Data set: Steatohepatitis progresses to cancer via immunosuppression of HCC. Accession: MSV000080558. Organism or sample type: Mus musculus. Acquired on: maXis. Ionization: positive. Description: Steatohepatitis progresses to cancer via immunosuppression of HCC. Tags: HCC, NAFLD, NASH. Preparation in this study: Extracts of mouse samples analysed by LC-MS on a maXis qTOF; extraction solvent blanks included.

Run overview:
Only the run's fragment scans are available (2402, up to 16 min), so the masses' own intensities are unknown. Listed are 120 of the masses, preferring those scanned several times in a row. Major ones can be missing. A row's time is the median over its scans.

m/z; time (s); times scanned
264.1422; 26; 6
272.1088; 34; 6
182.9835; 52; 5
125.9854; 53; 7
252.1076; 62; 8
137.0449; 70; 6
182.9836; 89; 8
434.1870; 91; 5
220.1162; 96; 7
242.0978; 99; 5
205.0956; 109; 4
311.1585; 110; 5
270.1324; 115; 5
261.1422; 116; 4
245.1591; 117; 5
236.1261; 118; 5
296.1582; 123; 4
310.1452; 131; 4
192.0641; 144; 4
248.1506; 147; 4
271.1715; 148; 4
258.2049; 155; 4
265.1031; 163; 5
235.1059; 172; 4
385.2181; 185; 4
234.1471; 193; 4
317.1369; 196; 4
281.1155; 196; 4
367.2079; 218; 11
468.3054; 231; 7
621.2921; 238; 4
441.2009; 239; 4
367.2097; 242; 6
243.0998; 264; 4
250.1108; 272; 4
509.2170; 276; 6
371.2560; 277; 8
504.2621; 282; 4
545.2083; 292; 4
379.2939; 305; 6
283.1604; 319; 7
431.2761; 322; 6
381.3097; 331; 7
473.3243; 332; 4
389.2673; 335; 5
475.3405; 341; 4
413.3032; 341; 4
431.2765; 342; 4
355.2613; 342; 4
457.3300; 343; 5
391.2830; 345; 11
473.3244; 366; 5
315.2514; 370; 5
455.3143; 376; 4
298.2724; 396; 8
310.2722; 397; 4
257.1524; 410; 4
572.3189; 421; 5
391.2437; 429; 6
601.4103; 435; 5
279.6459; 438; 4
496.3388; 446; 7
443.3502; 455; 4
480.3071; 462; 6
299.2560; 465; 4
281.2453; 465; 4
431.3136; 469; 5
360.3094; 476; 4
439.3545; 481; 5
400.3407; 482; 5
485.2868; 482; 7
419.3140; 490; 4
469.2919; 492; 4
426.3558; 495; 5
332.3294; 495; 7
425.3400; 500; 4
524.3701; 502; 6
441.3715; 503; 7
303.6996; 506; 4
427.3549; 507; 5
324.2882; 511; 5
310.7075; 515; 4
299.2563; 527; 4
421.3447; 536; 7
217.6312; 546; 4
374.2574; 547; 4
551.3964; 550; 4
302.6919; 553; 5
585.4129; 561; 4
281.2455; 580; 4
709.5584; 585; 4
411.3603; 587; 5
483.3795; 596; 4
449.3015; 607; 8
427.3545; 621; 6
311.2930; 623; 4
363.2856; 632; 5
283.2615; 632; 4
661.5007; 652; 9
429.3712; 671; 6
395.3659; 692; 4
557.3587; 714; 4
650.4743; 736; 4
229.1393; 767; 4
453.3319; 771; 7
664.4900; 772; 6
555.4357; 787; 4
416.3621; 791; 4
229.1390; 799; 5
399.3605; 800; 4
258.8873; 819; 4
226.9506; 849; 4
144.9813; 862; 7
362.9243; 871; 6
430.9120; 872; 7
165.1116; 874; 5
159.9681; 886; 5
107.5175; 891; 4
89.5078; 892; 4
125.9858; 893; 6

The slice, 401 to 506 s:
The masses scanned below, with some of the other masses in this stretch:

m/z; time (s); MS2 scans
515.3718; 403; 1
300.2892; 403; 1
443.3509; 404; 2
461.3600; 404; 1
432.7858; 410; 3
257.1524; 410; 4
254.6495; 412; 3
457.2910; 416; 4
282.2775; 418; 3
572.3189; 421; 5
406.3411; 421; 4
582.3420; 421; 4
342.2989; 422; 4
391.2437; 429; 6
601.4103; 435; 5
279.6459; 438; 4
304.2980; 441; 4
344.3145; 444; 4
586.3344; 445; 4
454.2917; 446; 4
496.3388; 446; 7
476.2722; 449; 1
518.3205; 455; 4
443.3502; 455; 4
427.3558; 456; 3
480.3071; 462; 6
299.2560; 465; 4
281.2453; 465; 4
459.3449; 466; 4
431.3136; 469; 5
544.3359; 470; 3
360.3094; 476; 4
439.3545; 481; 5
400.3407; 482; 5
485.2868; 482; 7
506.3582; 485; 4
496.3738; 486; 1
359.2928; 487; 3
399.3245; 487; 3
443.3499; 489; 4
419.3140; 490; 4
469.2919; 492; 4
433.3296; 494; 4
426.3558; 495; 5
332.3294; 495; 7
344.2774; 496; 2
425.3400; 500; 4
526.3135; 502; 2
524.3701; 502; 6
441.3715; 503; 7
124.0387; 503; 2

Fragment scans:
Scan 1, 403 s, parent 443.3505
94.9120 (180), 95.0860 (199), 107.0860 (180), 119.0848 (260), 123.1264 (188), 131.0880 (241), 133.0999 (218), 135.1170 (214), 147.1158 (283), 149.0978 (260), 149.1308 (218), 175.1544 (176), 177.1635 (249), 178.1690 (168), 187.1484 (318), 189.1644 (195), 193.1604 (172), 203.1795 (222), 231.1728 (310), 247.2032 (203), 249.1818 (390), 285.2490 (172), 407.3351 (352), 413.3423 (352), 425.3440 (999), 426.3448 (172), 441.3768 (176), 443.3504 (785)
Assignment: Ion C29H47O3+, likely [M+H]+ of C29H46O3; structure open. Estimated probability 0.84.
Candidates for C29H46O3 [M+H]+, with the chance of each:
  CC1(C)CCC2C(=O)CC3(C)C(=CCC4C5(C)CCC(O)C(C)(CO)C5CCC43C)C2C1 (in silico), p=0.09
  2alpha,3beta,23-trihydroxy-12,17-dien-28-norursane, CC1CCC2=C(C3=CCC4C5(C)CC(O)C(O)C(C)(CO)C5CCC4(C)C3(C)CC2)C1C, p=0.06
  CC1CCC23COC4(CCC5C6(C)CCC(O)C(C)(C)C6CCC5(C)C4(C)CC2=O)C3C1, p=0.03
  other, p=0.82
Peak assignments:
  443.3504: C29H47O3+ (precursor)
  425.3440: C29H45O2+
  413.3423: C28H45O2+
  247.2032: C17H27O+
  231.1728: C16H23O+
  203.1795: C15H23+
  193.1604: C13H21O+
  189.1644: C14H21+
  187.1484: C14H19+
  177.1635: C13H21+
  149.1308: C11H17+
  147.1158: C11H15+
  135.1170: C10H15+
  133.0999: C10H13+
  119.0848: C9H11+
  107.0860: C8H11+
  95.0860: C7H11+

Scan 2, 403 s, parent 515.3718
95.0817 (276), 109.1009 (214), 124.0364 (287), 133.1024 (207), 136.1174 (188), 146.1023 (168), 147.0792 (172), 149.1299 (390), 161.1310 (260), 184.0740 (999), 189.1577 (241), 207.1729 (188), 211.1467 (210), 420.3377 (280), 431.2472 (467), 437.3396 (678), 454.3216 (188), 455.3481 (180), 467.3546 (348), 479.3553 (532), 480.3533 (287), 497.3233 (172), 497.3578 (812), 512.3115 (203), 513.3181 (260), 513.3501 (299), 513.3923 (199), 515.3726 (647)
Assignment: Mass differences fit H2O to 497.3578, C2H4O2 to 455.3481.

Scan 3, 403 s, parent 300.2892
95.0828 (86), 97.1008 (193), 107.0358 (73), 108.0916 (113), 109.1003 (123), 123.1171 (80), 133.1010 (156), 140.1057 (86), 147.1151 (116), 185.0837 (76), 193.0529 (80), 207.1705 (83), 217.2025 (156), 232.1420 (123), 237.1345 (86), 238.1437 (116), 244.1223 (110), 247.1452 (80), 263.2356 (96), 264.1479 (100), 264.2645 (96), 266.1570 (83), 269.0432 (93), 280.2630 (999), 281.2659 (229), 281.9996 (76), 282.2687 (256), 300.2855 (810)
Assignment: Formula candidates: C18H38NO2+ 0.35. Low-mass fragments fit 97.1008 C7H13+.

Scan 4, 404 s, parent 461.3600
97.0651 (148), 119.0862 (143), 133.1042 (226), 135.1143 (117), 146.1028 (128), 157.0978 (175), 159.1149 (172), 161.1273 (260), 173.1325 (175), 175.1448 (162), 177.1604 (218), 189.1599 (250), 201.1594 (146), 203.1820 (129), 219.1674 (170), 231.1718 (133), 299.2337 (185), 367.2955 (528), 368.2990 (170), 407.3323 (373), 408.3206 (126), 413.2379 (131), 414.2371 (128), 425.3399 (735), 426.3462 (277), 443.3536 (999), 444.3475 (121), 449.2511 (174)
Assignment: Ion C29H49O4+, likely [M+H]+ of C29H48O4; structure open. Estimated probability 0.80.
Peak assignments:
  443.3536: C29H47O3+
  425.3399: C29H45O2+
  407.3323: C29H43O+
  367.2955: C26H39O+
  299.2337: C21H31O+
  231.1718: C16H23O+
  173.1325: C13H17+
  159.1149: C12H15+
  119.0862: C9H11+
  97.0651: C6H9O+

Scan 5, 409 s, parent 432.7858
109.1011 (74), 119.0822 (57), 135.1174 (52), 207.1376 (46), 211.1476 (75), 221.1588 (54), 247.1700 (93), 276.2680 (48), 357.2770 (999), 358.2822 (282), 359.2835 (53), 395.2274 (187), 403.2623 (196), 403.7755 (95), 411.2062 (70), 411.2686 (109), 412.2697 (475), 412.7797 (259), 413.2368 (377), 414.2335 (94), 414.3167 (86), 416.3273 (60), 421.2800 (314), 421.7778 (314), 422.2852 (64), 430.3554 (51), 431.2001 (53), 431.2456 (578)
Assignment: Mass differences fit HF to 412.7797. Low-mass fragments fit 135.1174 C10H15+.

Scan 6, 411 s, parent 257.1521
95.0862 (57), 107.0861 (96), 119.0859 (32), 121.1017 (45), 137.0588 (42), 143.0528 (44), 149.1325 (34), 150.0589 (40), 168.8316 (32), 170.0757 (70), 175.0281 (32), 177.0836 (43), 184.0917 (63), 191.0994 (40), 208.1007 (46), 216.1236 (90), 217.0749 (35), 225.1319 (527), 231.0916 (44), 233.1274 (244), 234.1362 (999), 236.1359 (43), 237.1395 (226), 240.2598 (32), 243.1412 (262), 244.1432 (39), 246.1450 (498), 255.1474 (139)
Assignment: Low-mass fragments fit 107.0861 C8H11+, 95.0862 C7H11+.

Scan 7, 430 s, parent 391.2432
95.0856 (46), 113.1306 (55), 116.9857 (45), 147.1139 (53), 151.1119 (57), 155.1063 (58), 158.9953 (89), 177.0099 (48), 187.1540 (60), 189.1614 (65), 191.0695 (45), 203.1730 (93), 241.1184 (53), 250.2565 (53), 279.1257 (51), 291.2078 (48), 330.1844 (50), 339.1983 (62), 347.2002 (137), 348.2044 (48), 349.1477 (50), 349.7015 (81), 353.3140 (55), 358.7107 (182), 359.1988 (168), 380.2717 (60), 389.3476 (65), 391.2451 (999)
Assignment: Tentative composition C23H35O5+. A better scan would help confirm this.

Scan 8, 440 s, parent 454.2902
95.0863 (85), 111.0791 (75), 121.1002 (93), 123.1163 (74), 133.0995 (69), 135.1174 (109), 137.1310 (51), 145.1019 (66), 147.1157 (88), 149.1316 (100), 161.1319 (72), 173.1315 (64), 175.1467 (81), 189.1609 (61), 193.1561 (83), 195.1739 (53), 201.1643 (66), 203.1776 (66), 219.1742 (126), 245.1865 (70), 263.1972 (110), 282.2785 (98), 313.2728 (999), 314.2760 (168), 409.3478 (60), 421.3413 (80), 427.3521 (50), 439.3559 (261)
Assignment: lysophosphatidylethanolamine; LPE 16:0; C21H44NO7P; [M+H]+.
Peak assignments:
  313.2728: C19H37O3+
  282.2785: C18H36NO+
  219.1742: C15H23O+
  203.1776: C15H23+
  201.1643: C15H21+
  195.1739: C13H23O+
  175.1467: C13H19+
  173.1315: C13H17+
  161.1319: C12H17+
  149.1316: C11H17+
  147.1157: C11H15+
  145.1019: C11H13+
  137.1310: C10H17+
  135.1174: C10H15+
  133.0995: C10H13+
  123.1163: C9H15+
  121.1002: C9H13+
  111.0791: C7H11O+
  95.0863: C7H11+

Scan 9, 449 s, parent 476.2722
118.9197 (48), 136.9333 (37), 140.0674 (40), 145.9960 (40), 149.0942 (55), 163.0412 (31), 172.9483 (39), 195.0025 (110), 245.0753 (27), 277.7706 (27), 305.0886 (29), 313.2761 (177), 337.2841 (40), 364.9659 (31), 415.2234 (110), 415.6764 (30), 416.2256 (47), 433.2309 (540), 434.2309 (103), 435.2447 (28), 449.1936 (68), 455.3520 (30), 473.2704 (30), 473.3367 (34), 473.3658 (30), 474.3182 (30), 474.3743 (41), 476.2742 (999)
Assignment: Appears at about the same time as scan 8, and together they fit one molecule, C21H44NO7P, as [M+H]+ there and [M+Na]+ here. Tentatively the lipid LPE 16:0 (C21H44NO7P, [M+Na]+). Estimated probability 0.54.
Peak assignments:
  476.2742: C21H44NNaO7P+ (precursor)
  435.2447: C19H41NaO7P+
  434.2309: C18H38NNaO7P+
  433.2309: C19H39NaO7P+
  415.2234: C19H37NaO6P+
  337.2841: C18H42O3P+
  313.2761: C19H37O3+
  195.0025: C3H9NaO6P+
  149.0942: C8H14NaO+
  145.9960: C2H6NNaO3P+
  140.0674: C5H11NNaO2+

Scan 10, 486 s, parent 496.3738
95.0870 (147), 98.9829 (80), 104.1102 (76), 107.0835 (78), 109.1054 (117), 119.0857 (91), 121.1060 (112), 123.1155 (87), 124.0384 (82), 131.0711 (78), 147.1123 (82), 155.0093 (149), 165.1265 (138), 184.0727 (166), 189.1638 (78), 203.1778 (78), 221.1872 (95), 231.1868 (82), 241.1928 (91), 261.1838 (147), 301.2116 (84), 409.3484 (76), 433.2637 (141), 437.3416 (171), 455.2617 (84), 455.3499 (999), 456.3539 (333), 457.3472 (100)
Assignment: Formula candidates: C27H50N3O5+ 0.10. Low-mass fragments fit 119.0857 C9H11+, 95.0870 C7H11+.

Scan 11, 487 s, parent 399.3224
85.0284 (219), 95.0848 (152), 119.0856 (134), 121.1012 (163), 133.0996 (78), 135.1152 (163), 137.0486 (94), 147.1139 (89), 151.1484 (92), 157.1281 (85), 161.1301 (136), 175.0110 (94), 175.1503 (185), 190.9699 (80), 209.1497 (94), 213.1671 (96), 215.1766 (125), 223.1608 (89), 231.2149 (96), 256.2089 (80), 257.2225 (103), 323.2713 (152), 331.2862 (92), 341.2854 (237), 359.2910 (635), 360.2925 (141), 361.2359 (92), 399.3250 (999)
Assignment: Ion formula C27H43O2+; adduct and structure open. A better scan would help confirm this.

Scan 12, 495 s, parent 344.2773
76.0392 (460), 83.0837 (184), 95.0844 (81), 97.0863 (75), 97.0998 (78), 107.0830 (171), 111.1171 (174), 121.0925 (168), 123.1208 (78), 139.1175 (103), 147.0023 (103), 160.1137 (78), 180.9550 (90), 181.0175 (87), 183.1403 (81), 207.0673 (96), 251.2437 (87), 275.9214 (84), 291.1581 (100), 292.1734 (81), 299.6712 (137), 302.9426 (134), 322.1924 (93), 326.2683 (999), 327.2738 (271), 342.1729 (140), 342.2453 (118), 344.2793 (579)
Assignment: Tentative composition C19H38NO4+. Estimated probability 0.82.
Peak assignments:
  344.2793: C19H38NO4+ (precursor)
  326.2683: C19H36NO3+
  111.1171: C8H15+
  97.0998: C7H13+
  95.0844: C7H11+
  76.0392: C2H6NO2+

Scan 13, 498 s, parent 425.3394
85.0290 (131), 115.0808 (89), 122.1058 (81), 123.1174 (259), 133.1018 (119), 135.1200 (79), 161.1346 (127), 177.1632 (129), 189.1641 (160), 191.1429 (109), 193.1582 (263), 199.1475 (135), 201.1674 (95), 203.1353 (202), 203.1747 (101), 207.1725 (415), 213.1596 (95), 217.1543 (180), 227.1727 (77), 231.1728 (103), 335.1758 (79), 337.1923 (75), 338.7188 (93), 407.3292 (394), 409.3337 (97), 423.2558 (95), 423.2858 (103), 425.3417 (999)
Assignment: Tentative composition C29H45O2+.

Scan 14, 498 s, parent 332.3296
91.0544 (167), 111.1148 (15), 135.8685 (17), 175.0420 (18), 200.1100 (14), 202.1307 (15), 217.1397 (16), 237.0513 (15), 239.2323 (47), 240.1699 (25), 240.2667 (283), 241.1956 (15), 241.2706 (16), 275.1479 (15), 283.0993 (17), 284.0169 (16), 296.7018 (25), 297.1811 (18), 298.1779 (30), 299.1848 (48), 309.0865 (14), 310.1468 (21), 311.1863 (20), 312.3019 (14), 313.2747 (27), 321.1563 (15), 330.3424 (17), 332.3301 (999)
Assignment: [M]+ of C23H42N; a weak lead is Benzyl-dimethyl-tetradecylammonium, CCCCCCCCCCCCCC[N+](C)(C)Cc1ccccc1 or something close to it. Estimated probability 0.58.
Peak assignments:
  332.3301: C23H42N+ (precursor)
  240.2667: C16H34N+
  91.0544: C7H7+

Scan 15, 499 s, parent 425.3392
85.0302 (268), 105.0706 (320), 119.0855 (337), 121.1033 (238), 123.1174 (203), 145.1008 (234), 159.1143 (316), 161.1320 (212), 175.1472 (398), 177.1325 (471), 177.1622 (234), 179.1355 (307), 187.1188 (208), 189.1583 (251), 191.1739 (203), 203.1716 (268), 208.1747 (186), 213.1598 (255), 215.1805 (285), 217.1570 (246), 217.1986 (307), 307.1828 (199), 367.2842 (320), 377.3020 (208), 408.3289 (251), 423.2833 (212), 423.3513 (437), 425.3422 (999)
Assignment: Ion formula C29H45O2+; adduct and structure open. A better scan would help confirm this. Much of the strong signal is not assigned to this ion.

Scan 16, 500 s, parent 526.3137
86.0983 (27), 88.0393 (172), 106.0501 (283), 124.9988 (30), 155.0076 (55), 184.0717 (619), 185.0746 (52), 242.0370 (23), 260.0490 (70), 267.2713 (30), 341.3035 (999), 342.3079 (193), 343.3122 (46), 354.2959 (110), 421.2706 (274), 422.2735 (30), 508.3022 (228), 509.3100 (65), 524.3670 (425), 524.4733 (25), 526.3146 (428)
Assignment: Likely the lipid LPS 18:0 (C24H48NO9P, [M+H]+). Estimated probability 0.76.
Peak assignments:
  526.3146: C24H49NO9P+ (precursor)
  508.3022: C24H47NO8P+
  421.2706: C21H42O6P+
  341.3035: C21H41O3+
  184.0717: C5H15NO4P+
  106.0501: C3H8NO3+
  88.0393: C3H6NO2+

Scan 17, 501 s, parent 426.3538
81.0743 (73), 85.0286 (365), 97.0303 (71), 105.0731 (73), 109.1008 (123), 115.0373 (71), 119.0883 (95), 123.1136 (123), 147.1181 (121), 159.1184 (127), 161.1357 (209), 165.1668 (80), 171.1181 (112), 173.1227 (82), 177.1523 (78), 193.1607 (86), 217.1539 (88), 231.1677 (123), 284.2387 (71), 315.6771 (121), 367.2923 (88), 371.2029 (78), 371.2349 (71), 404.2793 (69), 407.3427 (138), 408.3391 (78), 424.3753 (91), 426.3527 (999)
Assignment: Tentative composition C25H48NO4+. A better scan would help confirm this.

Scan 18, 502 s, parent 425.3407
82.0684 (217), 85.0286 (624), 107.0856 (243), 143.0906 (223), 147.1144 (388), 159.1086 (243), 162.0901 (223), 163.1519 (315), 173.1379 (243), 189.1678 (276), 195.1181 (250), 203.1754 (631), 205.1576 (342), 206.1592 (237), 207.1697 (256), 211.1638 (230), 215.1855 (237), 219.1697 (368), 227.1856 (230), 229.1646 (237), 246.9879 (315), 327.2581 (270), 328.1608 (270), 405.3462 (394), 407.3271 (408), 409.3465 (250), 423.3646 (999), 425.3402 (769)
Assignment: Tentative composition C29H45O2+. Much of the strong signal is not assigned to this ion.

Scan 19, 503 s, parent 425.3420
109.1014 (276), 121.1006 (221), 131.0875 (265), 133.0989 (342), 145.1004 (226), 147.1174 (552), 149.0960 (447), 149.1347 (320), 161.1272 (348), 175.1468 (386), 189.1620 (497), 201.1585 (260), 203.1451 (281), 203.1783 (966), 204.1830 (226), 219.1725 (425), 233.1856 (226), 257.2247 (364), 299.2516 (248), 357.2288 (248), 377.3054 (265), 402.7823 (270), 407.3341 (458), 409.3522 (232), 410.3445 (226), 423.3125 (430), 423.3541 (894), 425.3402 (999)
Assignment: Tentative composition C29H45O2+.

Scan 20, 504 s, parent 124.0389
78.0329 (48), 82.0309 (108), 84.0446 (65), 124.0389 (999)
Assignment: Ion C6H6NO2+, likely [M+H]+ of C6H5NO2; structure open. Estimated probability 0.95.
Candidates for C6H5NO2 [M+H]+, with the chance of each:
  Picolinic acid, O=C(O)c1ccccn1, p=0.48
  3,3a-dihydrofuro[3,2-b]pyrrol-2-one, O=C1CC2N=CC=C2O1, p=0.06
  other, p=0.46
Peak assignments:
  124.0389: C6H6NO2+ (precursor)
  78.0329: C5H4N+

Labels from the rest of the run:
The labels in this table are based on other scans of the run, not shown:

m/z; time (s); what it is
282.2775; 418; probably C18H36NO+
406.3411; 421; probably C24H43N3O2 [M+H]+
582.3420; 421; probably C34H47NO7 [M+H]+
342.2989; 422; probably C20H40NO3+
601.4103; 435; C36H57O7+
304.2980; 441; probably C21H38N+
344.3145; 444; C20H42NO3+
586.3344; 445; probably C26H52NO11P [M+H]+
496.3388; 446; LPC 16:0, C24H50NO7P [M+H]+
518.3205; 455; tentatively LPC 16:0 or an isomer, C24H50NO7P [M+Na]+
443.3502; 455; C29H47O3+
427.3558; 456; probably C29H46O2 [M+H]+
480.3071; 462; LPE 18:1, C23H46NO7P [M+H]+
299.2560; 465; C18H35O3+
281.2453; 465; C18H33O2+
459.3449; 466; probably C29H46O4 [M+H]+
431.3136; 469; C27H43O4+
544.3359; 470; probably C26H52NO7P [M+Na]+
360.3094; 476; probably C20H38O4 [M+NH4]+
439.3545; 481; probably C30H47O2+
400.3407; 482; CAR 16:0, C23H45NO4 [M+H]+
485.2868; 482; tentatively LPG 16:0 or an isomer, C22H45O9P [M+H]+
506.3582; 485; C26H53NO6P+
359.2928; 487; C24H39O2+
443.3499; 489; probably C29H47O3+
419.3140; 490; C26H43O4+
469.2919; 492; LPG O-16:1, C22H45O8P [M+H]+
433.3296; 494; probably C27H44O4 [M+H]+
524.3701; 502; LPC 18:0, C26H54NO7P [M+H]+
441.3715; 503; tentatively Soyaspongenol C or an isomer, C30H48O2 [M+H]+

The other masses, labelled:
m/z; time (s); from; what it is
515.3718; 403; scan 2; no label
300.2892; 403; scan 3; no label
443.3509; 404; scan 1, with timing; probably [M+H-H2O]+ of the molecule that gives 461.3600 (C29H48O4)
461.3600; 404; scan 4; probably C29H48O4 [M+H]+
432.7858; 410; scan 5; no label
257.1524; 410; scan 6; no label
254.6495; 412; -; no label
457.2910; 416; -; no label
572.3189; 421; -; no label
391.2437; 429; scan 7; tentatively C23H35O5+
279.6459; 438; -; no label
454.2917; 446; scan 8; LPE 16:0, C21H44NO7P [M+H]+
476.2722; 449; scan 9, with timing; probably [M+Na]+ of the molecule that gives 454.2917 (LPE 16:0)
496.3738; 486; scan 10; no label
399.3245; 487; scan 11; probably C27H43O2+
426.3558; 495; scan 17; tentatively C25H48NO4+
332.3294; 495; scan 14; tentatively Benzyl-dimethyl-tetradecylammonium or an isomer, C23H42N [M]+, usually a lab contaminant
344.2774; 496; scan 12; tentatively C19H38NO4+
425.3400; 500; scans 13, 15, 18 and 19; tentatively C29H45O2+
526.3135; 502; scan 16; likely LPS 18:0, C24H48NO9P [M+H]+
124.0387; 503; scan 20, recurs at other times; probably C6H5NO2 [M+H]+ (perhaps background, or a peak's tail)

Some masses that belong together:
- At 404 s, 2 masses probably come from one molecule, C29H48O4: 461.3600 [M+H]+ and 443.3509 [M+H-H2O]+.
- At 446 s, 2 masses probably come from one molecule, LPE 16:0 (C21H44NO7P): 454.2917 [M+H]+ and 476.2722 [M+Na]+.